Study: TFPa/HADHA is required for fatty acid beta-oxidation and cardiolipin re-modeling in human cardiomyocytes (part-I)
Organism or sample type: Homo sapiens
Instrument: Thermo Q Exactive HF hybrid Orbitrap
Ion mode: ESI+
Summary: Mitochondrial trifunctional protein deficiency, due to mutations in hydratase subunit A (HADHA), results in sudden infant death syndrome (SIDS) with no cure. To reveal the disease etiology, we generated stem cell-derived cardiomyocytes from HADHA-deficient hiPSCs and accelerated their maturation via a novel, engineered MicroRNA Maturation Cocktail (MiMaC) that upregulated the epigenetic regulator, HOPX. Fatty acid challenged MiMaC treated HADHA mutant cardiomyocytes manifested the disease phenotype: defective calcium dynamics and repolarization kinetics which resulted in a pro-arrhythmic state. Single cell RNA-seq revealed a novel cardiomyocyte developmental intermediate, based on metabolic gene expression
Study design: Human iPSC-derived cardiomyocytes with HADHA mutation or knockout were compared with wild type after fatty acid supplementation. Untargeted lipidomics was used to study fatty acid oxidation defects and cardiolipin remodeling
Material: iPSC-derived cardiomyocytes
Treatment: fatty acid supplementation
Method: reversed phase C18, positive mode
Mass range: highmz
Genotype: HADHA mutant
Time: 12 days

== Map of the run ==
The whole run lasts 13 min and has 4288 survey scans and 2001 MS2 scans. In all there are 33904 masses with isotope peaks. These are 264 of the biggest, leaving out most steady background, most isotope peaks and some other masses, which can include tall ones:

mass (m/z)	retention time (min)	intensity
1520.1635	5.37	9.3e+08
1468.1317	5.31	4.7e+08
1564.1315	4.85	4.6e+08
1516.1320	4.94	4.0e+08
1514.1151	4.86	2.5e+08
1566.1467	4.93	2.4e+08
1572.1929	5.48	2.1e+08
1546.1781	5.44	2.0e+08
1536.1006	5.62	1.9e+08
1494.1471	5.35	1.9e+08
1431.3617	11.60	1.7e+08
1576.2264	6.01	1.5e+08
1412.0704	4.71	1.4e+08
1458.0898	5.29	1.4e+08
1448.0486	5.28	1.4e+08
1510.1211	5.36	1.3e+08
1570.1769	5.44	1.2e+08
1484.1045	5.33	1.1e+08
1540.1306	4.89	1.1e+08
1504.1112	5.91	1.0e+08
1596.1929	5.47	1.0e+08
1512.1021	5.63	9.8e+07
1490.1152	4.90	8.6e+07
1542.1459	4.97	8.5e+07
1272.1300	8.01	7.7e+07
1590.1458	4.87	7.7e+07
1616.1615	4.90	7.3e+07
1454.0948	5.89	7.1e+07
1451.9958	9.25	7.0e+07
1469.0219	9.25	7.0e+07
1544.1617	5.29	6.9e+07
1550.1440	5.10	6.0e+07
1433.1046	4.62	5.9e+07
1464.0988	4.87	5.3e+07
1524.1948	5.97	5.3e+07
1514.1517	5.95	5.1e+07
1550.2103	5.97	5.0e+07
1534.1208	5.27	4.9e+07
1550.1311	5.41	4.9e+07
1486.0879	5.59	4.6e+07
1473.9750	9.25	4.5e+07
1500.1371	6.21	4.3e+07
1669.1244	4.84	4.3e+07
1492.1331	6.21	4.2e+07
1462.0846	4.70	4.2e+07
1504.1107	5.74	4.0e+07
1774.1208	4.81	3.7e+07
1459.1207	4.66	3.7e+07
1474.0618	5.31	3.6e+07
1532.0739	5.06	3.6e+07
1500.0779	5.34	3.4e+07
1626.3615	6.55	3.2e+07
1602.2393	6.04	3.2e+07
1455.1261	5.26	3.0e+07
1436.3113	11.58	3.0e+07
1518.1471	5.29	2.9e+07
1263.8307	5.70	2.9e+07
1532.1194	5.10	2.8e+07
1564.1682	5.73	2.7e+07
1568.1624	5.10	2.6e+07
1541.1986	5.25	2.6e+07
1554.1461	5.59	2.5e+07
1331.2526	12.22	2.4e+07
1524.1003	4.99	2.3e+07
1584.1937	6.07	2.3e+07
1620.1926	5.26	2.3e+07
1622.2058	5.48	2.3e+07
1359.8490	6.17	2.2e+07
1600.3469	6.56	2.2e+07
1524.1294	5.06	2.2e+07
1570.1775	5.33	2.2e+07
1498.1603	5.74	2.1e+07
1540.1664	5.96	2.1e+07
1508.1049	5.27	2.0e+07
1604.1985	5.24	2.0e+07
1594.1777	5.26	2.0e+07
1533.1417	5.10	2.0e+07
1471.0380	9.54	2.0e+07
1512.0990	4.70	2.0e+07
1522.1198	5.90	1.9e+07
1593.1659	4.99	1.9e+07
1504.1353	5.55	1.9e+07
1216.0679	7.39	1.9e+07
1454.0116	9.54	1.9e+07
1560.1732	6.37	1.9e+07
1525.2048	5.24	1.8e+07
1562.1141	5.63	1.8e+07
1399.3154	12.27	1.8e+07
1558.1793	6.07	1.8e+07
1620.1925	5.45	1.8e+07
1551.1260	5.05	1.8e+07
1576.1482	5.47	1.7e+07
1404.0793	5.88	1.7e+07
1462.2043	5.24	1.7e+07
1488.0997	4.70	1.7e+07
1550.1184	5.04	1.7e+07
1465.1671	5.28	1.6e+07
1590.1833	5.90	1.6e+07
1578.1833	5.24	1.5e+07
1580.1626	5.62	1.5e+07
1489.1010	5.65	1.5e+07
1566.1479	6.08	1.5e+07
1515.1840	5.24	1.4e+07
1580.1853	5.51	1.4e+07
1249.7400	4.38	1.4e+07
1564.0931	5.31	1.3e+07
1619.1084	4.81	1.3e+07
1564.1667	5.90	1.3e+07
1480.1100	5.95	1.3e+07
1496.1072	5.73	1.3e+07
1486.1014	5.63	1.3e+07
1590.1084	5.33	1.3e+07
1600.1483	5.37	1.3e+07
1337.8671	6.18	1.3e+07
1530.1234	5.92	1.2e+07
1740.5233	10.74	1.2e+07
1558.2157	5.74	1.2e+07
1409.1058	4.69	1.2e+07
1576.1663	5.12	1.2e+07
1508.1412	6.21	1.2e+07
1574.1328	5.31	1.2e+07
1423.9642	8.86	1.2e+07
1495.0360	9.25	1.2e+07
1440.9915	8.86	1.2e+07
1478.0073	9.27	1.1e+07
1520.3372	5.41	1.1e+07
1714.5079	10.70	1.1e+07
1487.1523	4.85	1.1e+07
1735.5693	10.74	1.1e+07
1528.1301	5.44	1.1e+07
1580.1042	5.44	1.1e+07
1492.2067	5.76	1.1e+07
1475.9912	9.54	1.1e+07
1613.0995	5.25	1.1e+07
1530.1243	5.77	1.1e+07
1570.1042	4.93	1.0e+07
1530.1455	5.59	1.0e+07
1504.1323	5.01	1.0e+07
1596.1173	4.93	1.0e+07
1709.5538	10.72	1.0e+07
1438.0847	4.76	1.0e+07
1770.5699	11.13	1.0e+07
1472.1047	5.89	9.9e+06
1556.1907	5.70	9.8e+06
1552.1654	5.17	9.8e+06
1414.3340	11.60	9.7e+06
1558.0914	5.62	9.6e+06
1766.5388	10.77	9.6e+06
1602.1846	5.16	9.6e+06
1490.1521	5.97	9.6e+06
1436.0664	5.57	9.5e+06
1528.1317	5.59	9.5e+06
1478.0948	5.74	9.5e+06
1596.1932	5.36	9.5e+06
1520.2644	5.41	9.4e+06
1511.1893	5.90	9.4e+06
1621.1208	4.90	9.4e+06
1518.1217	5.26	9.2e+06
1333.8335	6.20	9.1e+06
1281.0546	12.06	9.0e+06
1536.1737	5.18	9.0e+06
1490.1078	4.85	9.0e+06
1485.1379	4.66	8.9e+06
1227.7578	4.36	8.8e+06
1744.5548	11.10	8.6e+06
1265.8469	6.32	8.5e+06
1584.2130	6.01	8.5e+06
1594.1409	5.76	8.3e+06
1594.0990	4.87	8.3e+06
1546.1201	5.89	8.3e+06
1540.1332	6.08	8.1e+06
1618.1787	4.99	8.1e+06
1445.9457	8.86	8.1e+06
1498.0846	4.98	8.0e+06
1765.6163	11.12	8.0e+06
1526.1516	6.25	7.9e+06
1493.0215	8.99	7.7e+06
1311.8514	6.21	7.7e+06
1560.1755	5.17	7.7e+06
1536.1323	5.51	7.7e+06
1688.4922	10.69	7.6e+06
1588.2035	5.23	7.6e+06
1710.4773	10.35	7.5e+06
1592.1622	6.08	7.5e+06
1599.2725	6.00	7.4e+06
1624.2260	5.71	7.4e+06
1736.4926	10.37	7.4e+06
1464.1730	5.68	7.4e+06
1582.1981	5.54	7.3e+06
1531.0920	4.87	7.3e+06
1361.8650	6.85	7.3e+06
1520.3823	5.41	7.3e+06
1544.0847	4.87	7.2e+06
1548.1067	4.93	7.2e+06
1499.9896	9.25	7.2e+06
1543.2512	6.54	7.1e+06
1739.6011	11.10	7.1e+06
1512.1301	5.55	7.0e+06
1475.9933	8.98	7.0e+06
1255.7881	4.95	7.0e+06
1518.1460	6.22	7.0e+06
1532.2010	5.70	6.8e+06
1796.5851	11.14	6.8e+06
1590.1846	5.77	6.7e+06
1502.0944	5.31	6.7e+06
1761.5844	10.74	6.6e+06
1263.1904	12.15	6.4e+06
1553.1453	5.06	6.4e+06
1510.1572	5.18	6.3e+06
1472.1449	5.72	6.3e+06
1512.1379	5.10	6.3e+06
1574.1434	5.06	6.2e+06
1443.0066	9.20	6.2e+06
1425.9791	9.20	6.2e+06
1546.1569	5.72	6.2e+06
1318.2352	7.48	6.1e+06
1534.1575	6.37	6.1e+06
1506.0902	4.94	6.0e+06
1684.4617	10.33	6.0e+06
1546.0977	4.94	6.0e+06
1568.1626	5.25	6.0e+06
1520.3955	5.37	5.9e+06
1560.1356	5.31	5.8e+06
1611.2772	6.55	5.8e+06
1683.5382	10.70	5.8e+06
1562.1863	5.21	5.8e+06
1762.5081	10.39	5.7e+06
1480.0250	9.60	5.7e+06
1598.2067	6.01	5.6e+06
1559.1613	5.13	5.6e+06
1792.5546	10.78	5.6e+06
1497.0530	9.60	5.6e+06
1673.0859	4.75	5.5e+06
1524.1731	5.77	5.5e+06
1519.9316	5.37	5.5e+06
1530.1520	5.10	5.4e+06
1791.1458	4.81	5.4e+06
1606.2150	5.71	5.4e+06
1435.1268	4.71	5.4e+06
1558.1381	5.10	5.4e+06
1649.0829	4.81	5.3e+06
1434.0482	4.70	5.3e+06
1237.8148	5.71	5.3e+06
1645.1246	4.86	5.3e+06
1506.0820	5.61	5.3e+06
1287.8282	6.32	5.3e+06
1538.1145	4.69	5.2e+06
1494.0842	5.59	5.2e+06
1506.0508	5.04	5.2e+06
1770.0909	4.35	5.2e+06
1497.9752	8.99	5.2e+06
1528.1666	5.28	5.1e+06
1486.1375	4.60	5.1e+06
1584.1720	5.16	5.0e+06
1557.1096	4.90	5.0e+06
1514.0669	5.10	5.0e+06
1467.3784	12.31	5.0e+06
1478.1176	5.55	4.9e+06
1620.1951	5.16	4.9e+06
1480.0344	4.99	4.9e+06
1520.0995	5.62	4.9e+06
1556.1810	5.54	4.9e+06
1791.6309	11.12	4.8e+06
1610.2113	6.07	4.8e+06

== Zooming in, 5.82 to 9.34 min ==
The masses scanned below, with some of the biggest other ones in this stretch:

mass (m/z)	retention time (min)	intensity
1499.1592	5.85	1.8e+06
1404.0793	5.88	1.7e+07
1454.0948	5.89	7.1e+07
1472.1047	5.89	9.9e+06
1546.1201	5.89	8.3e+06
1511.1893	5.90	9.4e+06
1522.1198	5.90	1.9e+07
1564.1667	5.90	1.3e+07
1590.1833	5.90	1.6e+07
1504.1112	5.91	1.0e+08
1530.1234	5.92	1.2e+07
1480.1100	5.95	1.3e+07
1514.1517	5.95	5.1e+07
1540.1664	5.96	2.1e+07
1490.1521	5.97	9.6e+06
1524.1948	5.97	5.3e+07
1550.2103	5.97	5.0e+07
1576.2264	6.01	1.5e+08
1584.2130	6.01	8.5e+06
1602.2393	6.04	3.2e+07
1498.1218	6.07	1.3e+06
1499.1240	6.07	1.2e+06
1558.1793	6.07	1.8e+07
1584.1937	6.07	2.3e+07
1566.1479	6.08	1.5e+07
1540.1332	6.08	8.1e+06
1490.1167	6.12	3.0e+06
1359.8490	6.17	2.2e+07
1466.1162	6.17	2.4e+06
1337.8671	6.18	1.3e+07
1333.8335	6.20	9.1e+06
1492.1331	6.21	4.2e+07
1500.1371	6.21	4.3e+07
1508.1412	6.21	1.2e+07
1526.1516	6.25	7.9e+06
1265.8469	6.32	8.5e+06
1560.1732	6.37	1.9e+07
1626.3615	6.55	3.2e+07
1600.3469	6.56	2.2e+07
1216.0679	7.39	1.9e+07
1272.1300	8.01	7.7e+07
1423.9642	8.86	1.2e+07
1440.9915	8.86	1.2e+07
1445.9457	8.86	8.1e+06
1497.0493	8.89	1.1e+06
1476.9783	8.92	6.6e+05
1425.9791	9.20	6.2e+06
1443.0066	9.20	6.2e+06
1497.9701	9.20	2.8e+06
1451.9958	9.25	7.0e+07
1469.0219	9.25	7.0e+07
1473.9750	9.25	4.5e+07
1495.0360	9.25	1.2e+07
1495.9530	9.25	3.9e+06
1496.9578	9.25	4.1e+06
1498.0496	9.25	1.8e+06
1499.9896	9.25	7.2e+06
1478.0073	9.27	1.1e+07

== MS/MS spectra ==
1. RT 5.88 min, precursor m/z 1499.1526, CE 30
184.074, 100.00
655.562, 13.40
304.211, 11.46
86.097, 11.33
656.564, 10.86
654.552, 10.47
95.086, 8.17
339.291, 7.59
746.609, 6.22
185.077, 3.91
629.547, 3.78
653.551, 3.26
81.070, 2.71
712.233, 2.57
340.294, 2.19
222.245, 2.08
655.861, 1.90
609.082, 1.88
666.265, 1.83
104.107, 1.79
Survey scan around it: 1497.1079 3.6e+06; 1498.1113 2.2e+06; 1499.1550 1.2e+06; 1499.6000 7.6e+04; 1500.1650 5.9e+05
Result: By mass alone: 95.086 C7H11+, 86.097 C5H12N+. No formula scored well. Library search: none.

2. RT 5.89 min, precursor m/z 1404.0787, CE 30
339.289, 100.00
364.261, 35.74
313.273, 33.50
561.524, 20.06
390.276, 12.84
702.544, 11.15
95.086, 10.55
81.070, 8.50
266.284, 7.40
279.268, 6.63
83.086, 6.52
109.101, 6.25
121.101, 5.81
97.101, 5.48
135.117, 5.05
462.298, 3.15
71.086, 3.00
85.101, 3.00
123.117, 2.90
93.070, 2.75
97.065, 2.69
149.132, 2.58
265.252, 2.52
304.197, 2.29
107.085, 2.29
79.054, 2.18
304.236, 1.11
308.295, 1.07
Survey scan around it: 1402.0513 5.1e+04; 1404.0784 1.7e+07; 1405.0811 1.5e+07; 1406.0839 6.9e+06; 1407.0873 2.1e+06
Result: By mass alone: 135.117 C10H15+, 121.101 C9H13+, 109.101 C8H13+, 97.101 C7H13+, 95.086 C7H11+, 83.086 C6H11+, 81.070 C6H9+. No formula scored well. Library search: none.

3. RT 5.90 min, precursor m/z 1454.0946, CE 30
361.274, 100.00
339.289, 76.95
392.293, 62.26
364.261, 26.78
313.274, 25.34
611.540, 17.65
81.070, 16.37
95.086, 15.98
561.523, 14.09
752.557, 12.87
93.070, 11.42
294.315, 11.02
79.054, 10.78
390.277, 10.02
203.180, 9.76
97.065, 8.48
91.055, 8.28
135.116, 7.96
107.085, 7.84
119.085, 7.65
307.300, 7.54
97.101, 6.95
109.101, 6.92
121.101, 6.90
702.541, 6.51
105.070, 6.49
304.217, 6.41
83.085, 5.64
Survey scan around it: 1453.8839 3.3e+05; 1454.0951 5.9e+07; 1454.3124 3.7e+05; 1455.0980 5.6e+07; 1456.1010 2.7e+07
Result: By mass alone: 135.116 C10H15+, 121.101 C9H13+, 119.085 C9H11+, 109.101 C8H13+, 107.085 C8H11+, 105.070 C8H9+, 97.101 C7H13+, 97.065 C6H9O+, 95.086 C7H11+, 93.070 C7H9+, 91.055 C7H7+, 83.085 C6H11+, 81.070 C6H9+, 79.054 C6H7+. No formula scored well. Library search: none.

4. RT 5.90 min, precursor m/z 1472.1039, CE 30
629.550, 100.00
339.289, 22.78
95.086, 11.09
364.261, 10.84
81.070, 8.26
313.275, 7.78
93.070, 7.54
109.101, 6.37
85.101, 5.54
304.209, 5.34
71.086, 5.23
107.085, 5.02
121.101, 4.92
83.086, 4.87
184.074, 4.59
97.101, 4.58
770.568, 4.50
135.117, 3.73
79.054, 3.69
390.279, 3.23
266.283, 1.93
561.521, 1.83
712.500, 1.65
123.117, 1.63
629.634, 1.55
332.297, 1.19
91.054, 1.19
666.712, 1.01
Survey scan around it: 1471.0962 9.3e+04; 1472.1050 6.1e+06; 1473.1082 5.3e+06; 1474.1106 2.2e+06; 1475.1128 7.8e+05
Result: By mass alone: 109.101 C8H13+, 107.085 C8H11+, 95.086 C7H11+, 93.070 C7H9+, 85.101 C6H13+, 81.070 C6H9+, 71.086 C5H11+. No formula scored well. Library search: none.

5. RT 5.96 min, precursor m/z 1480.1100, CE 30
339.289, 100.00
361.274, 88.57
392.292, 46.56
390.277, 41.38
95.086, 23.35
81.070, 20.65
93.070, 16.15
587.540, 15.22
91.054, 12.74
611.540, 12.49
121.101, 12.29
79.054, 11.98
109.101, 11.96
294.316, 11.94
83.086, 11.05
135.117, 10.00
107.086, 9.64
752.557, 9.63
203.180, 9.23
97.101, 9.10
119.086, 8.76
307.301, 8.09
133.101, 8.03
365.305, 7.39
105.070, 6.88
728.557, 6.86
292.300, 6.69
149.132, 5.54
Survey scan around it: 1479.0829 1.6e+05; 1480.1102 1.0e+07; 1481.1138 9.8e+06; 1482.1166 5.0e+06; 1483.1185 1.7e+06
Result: By mass alone: 149.132 C11H17+, 135.117 C10H15+, 133.101 C10H13+, 121.101 C9H13+, 119.086 C9H11+, 109.101 C8H13+, 107.086 C8H11+, 105.070 C8H9+, 97.101 C7H13+, 95.086 C7H11+, 93.070 C7H9+, 91.054 C7H7+, 83.086 C6H11+, 81.070 C6H9+, 79.054 C6H7+. No formula scored well. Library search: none.

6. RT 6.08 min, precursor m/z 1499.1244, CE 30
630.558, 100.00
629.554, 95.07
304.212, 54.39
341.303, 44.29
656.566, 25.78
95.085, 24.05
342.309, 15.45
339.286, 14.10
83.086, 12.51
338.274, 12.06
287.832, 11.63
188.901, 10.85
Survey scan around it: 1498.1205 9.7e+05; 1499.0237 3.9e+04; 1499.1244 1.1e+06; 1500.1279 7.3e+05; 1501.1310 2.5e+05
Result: By mass alone: 95.085 C7H11+, 83.086 C6H11+. No formula scored well. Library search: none.

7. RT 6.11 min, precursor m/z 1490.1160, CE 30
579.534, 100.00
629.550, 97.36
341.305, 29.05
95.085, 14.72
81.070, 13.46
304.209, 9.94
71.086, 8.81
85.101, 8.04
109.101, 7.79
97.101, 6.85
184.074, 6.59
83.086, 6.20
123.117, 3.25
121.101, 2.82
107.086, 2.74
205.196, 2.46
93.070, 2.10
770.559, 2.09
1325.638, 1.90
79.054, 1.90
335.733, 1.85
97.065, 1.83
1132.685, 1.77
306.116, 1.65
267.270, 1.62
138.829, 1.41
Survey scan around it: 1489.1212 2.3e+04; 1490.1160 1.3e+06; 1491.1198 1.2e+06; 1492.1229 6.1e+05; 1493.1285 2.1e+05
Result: By mass alone: 109.101 C8H13+, 97.101 C7H13+, 95.085 C7H11+, 85.101 C6H13+, 83.086 C6H11+, 81.070 C6H9+, 71.086 C5H11+. No formula scored well. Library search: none.

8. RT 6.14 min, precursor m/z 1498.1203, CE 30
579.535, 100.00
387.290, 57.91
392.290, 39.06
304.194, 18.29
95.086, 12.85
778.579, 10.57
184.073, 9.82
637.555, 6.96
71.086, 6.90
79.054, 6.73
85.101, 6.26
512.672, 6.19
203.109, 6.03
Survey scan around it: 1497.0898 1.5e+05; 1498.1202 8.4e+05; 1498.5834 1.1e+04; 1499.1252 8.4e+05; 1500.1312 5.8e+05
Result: By mass alone: 95.086 C7H11+, 85.101 C6H13+, 79.054 C6H7+, 71.086 C5H11+. No formula scored well. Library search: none.

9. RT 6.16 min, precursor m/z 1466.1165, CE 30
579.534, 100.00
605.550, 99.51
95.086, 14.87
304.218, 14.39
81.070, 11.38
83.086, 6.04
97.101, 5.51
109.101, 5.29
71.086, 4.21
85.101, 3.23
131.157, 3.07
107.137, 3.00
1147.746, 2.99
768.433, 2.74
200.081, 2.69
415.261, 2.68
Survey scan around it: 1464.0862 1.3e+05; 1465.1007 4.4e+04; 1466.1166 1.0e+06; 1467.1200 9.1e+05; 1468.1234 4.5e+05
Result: By mass alone: 109.101 C8H13+, 97.101 C7H13+, 95.086 C7H11+, 83.086 C6H11+, 81.070 C6H9+. No formula scored well. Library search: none.

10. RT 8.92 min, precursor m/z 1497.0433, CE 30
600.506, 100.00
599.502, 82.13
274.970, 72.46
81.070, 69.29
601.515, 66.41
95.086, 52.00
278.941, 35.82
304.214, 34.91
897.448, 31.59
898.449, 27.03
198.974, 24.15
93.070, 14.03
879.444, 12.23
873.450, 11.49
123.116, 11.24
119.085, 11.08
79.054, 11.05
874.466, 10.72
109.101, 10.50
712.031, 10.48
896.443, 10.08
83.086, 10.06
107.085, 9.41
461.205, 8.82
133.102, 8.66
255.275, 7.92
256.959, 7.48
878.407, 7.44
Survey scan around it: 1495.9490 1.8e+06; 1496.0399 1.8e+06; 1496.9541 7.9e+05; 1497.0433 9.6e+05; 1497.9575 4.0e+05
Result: By mass alone: 133.102 C10H13+, 123.116 C9H15+, 119.085 C9H11+, 109.101 C8H13+, 107.085 C8H11+, 95.086 C7H11+, 93.070 C7H9+, 83.086 C6H11+, 81.070 C6H9+, 79.054 C6H7+. No formula scored well. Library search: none.

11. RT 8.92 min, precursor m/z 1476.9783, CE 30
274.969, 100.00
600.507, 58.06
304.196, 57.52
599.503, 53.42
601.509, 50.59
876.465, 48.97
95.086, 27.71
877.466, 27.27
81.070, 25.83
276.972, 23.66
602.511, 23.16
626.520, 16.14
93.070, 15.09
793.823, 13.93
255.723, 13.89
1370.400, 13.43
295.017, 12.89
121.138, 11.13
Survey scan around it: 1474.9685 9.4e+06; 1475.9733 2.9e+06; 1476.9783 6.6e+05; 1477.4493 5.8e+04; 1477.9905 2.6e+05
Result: By mass alone: 95.086 C7H11+, 93.070 C7H9+, 81.070 C6H9+. No formula scored well. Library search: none.

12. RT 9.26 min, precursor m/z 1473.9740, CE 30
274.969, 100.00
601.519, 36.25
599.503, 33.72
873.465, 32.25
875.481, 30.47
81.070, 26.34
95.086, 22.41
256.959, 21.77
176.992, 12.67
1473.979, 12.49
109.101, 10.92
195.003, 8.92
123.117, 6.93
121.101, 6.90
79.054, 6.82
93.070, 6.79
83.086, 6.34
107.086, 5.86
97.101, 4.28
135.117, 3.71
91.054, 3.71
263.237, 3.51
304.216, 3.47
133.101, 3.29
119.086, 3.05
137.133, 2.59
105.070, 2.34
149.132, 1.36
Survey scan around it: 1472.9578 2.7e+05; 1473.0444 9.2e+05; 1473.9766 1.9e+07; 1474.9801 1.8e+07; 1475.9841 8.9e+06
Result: Probably CL 72:7, C81H144O17P2, as [M+Na]+. (p = 0.74).
Fragment ions:
  79.054: C6H7+
  81.070: C6H9+
  83.086: C6H11+
  93.070: C7H9+
  95.086: C7H11+
  97.101: C7H13+
  107.086: C8H11+
  109.101: C8H13+
  121.101: C9H13+
  123.117: C9H15+
  176.992: C3H7NaO5P+
  195.003: C3H9NaO6P+
  256.959: C3H8NaO8P2+
  274.969: C3H10NaO9P2+
  1473.979: C81H144NaO17P2+ precursor

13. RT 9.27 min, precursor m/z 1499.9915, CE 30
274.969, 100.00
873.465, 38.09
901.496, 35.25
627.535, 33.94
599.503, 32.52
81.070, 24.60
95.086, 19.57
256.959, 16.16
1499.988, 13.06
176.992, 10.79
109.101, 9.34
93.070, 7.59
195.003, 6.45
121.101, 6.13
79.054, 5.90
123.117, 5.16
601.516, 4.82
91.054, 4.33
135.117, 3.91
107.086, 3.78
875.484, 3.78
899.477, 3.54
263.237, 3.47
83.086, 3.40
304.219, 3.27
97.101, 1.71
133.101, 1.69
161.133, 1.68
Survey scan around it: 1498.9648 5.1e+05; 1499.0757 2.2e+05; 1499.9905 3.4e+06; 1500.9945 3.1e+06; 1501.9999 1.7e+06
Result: Tentative composition C83H146NaO17P2+. (p = 0.80).
Fragment ions:
  79.054: C6H7+
  81.070: C6H9+
  91.054: C7H7+
  93.070: C7H9+
  95.086: C7H11+
  109.101: C8H13+
  121.101: C9H13+
  123.117: C9H15+
  176.992: C3H7NaO5P+
  195.003: C3H9NaO6P+
  256.959: C3H8NaO8P2+
  274.969: C3H10NaO9P2+
  1499.988: C83H146NaO17P2+ precursor

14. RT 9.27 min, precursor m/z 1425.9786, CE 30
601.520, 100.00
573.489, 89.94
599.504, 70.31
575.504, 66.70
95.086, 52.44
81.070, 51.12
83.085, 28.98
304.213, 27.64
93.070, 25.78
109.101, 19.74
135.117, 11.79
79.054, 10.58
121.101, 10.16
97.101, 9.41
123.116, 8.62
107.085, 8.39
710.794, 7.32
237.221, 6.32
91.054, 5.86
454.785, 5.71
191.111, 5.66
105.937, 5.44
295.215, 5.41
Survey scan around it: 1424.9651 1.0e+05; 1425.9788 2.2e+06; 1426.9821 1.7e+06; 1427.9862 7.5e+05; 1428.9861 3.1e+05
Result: The ion is C79H143O17P2+. Some main peaks are unassigned, so the spectrum may be mixed.

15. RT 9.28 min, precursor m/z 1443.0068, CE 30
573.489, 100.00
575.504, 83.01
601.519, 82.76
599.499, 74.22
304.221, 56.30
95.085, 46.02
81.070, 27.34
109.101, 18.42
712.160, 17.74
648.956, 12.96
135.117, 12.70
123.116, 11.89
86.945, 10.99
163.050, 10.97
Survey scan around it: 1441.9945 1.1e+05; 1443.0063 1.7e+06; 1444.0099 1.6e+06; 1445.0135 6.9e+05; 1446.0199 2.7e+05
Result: The ion is C79H146NO17P2+. Some main peaks are unassigned, so the spectrum may be mixed.

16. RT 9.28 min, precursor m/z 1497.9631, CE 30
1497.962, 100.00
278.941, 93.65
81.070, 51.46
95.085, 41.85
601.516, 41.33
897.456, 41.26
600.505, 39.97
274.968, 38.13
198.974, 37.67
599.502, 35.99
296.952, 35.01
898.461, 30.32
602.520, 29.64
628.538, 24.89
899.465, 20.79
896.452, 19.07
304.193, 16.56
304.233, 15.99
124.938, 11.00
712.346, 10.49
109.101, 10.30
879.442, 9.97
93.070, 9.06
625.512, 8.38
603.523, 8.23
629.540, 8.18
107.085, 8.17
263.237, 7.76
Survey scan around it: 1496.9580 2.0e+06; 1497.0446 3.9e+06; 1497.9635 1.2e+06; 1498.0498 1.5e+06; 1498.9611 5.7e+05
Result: By mass alone: 109.101 C8H13+, 107.085 C8H11+, 95.085 C7H11+, 93.070 C7H9+, 81.070 C6H9+. No formula scored well. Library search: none. The spectrum may be mixed.

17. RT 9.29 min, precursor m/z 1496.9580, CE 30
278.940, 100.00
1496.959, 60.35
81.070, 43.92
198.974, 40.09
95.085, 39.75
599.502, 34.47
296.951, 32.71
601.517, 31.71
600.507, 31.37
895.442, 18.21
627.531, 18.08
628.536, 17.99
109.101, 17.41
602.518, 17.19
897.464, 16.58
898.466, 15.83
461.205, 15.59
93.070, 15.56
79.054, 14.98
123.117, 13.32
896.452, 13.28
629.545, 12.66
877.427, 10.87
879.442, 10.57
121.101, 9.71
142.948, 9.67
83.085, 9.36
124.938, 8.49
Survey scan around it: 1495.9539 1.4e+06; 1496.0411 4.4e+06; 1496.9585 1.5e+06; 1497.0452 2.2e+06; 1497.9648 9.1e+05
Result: By mass alone: 123.117 C9H15+, 121.101 C9H13+, 109.101 C8H13+, 95.085 C7H11+, 93.070 C7H9+, 83.085 C6H11+, 81.070 C6H9+, 79.054 C6H7+. No formula scored well. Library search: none. The spectrum may be mixed.

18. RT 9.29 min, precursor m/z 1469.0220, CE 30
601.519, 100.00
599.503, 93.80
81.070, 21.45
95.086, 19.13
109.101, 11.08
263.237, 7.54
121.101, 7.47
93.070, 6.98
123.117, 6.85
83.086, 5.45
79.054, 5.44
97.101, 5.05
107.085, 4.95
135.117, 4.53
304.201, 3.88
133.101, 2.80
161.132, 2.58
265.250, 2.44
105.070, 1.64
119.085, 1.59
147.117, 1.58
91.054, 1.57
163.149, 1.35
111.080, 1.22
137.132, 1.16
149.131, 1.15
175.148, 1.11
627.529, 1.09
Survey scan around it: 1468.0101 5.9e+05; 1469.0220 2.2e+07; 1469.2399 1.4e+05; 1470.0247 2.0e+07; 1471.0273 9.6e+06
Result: Comes out with scan 12, and together they fit one molecule, C81H144O17P2, as [M+Na]+ there and [M+NH4]+ here. So this ion is probably C81H148NO17P2+.

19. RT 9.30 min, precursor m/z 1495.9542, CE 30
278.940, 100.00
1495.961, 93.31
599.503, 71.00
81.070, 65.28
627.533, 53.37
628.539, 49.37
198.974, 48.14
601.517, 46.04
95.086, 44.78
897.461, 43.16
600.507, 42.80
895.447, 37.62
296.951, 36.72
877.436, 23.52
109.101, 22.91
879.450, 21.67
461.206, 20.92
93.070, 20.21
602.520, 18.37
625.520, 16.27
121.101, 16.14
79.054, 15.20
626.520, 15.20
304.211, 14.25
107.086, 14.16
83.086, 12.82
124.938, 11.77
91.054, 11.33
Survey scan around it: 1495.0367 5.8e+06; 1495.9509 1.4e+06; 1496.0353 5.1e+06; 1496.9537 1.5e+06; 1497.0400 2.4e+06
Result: Elutes with scan 12, and together they fit one molecule, C81H144O17P2, as [M+Na]+ there and [M+2Na-H]+ here. Going by this scan only: By mass alone: 121.101 C9H13+, 109.101 C8H13+, 107.086 C8H11+, 95.086 C7H11+, 93.070 C7H9+, 91.054 C7H7+, 83.086 C6H11+, 81.070 C6H9+, 79.054 C6H7+. No formula scored well. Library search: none. The spectrum may be mixed.

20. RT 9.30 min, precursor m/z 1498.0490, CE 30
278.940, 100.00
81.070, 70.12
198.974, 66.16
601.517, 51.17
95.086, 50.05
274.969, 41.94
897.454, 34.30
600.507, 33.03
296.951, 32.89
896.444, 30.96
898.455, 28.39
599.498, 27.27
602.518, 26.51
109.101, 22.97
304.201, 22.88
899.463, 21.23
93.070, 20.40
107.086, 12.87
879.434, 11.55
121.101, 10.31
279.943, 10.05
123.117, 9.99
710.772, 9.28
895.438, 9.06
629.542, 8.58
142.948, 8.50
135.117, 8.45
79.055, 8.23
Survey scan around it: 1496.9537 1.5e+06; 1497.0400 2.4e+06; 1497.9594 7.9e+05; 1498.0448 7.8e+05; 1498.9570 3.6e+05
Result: By mass alone: 135.117 C10H15+, 123.117 C9H15+, 121.101 C9H13+, 109.101 C8H13+, 107.086 C8H11+, 95.086 C7H11+, 93.070 C7H9+, 81.070 C6H9+, 79.055 C6H7+. No formula scored well. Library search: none. The spectrum may be mixed.

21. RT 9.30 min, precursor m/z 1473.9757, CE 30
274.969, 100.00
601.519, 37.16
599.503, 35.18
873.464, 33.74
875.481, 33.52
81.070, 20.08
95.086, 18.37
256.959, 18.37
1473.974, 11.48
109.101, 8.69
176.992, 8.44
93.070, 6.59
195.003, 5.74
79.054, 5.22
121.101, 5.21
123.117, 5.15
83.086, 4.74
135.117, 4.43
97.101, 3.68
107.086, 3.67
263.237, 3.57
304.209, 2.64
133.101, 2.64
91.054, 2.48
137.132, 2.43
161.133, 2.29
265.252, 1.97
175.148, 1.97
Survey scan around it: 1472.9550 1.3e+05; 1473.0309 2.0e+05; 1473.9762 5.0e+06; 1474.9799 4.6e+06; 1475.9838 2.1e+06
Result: Probably CL 72:7, C81H144O17P2, as [M+Na]+. (p = 0.74).
Fragment ions:
  79.054: C6H7+
  81.070: C6H9+
  83.086: C6H11+
  93.070: C7H9+
  95.086: C7H11+
  109.101: C8H13+
  121.101: C9H13+
  123.117: C9H15+
  135.117: C10H15+
  176.992: C3H7NaO5P+
  195.003: C3H9NaO6P+
  256.959: C3H8NaO8P2+
  274.969: C3H10NaO9P2+
  1473.974: C81H144NaO17P2+ precursor

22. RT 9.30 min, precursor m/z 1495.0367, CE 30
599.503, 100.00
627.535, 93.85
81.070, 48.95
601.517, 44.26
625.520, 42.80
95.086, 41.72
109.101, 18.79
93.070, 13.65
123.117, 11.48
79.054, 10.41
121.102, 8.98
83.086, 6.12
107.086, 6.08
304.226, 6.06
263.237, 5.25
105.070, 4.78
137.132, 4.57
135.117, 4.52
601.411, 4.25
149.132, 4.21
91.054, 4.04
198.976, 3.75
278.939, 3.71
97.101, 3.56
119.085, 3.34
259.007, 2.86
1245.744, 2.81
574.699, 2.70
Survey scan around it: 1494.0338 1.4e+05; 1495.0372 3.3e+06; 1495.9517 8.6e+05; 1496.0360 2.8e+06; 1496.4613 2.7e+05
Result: Elutes with scan 13, and the two masses fit one molecule, C83H146O17P2, as [M+Na]+ there and [M+NH4]+ here. That would make the ion C83H150NO17P2+.

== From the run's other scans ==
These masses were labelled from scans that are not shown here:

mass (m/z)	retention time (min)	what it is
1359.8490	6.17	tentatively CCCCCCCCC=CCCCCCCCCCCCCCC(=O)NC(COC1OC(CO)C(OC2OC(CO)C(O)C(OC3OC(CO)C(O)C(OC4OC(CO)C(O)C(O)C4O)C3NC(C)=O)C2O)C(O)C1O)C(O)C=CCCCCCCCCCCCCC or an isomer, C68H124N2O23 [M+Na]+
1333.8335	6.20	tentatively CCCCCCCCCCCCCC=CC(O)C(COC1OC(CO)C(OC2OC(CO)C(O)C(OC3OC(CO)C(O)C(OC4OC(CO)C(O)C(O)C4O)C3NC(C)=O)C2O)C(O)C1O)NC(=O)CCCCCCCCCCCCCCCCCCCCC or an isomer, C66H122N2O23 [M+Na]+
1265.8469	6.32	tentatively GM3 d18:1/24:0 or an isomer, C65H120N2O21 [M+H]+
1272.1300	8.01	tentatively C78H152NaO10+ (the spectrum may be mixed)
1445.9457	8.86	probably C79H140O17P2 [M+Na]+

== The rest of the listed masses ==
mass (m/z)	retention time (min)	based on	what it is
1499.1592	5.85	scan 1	unknown
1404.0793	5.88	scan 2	unknown
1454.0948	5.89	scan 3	unknown
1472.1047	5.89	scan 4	unknown
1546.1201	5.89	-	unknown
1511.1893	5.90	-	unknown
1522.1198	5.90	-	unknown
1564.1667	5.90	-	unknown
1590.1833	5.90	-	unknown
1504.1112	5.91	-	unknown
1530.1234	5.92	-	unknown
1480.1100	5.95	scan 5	unknown
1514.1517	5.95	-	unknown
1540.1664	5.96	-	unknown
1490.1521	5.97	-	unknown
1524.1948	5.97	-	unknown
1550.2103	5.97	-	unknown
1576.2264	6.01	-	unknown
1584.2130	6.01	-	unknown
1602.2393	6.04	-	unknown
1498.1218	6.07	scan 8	unknown
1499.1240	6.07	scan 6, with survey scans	probably an isotope peak of 1498.1218
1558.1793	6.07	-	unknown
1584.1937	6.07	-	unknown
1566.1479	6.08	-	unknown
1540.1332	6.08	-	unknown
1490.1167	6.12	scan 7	unknown
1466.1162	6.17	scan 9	unknown
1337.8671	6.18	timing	probably [M+H]+ of the molecule that gives 1359.8490 (C68H124N2O23)
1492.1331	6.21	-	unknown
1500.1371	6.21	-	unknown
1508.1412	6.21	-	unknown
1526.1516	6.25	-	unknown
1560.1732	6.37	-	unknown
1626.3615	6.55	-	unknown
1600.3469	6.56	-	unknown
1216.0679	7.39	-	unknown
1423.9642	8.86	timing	probably [M+H]+ of the molecule that gives 1445.9457 (C79H140O17P2)
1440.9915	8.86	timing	probably [M+NH4]+ of the molecule that gives 1445.9457 (C79H140O17P2)
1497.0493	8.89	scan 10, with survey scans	probably an isotope peak of 1495.0355
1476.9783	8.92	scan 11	unknown
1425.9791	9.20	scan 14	probably C79H143O17P2+ (the spectrum may be mixed)
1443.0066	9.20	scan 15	probably C79H146NO17P2+ (the spectrum may be mixed)
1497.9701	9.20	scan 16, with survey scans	probably an isotope peak of 1495.9530
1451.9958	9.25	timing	probably [M+H]+ of the molecule that gives 1473.9750 (likely CL 72:7)
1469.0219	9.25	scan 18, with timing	probably [M+NH4]+ of the molecule that gives 1473.9750 (likely CL 72:7)
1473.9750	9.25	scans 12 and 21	likely CL 72:7, C81H144O17P2 [M+Na]+
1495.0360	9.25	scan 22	tentatively C83H150NO17P2+ (the spectrum may be mixed), which with 1478.0073 and 1499.9896 fits [M+NH4]+ of C83H146O17P2
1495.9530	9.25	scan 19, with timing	probably [M+2Na-H]+ of the molecule that gives 1473.9750 (likely CL 72:7)
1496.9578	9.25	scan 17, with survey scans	probably an isotope peak of 1495.9530
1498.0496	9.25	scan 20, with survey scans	probably an isotope peak of 1495.0360
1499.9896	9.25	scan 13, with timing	probably [M+Na]+ of the molecule that gives 1495.0360 (tentatively C83H146O17P2)
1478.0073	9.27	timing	probably [M+H]+ of the molecule that gives 1495.0360 (tentatively C83H146O17P2)

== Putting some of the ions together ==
- At 6.17 min, 2 masses probably come from one molecule, tentatively CCCCCCCCC=CCCCCCCCCCCCCCC(=O)NC(COC1OC(CO)C(OC2OC(CO)C(O)C(OC3OC(CO)C(O)C(OC4OC(CO)C(O)C(O)C4O)C3NC(C)=O)C2O)C(O)C1O)C(O)C=CCCCCCCCCCCCCC or an isomer (C68H124N2O23): 1359.8490 [M+Na]+ and 1337.8671 [M+H]+.
- At 8.86 min, 3 masses probably come from one molecule, C79H140O17P2: 1445.9457 [M+Na]+, 1423.9642 [M+H]+ and 1440.9915 [M+NH4]+.
- At 9.25 min, 4 masses probably come from one molecule, likely CL 72:7 (C81H144O17P2): 1473.9750 [M+Na]+, 1451.9958 [M+H]+, 1469.0219 [M+NH4]+ and 1495.9530 [M+2Na-H]+.
- At 9.25 min, 3 masses probably come from one molecule, C83H146O17P2: 1495.0360 [M+NH4]+, 1478.0073 [M+H]+ and 1499.9896 [M+Na]+.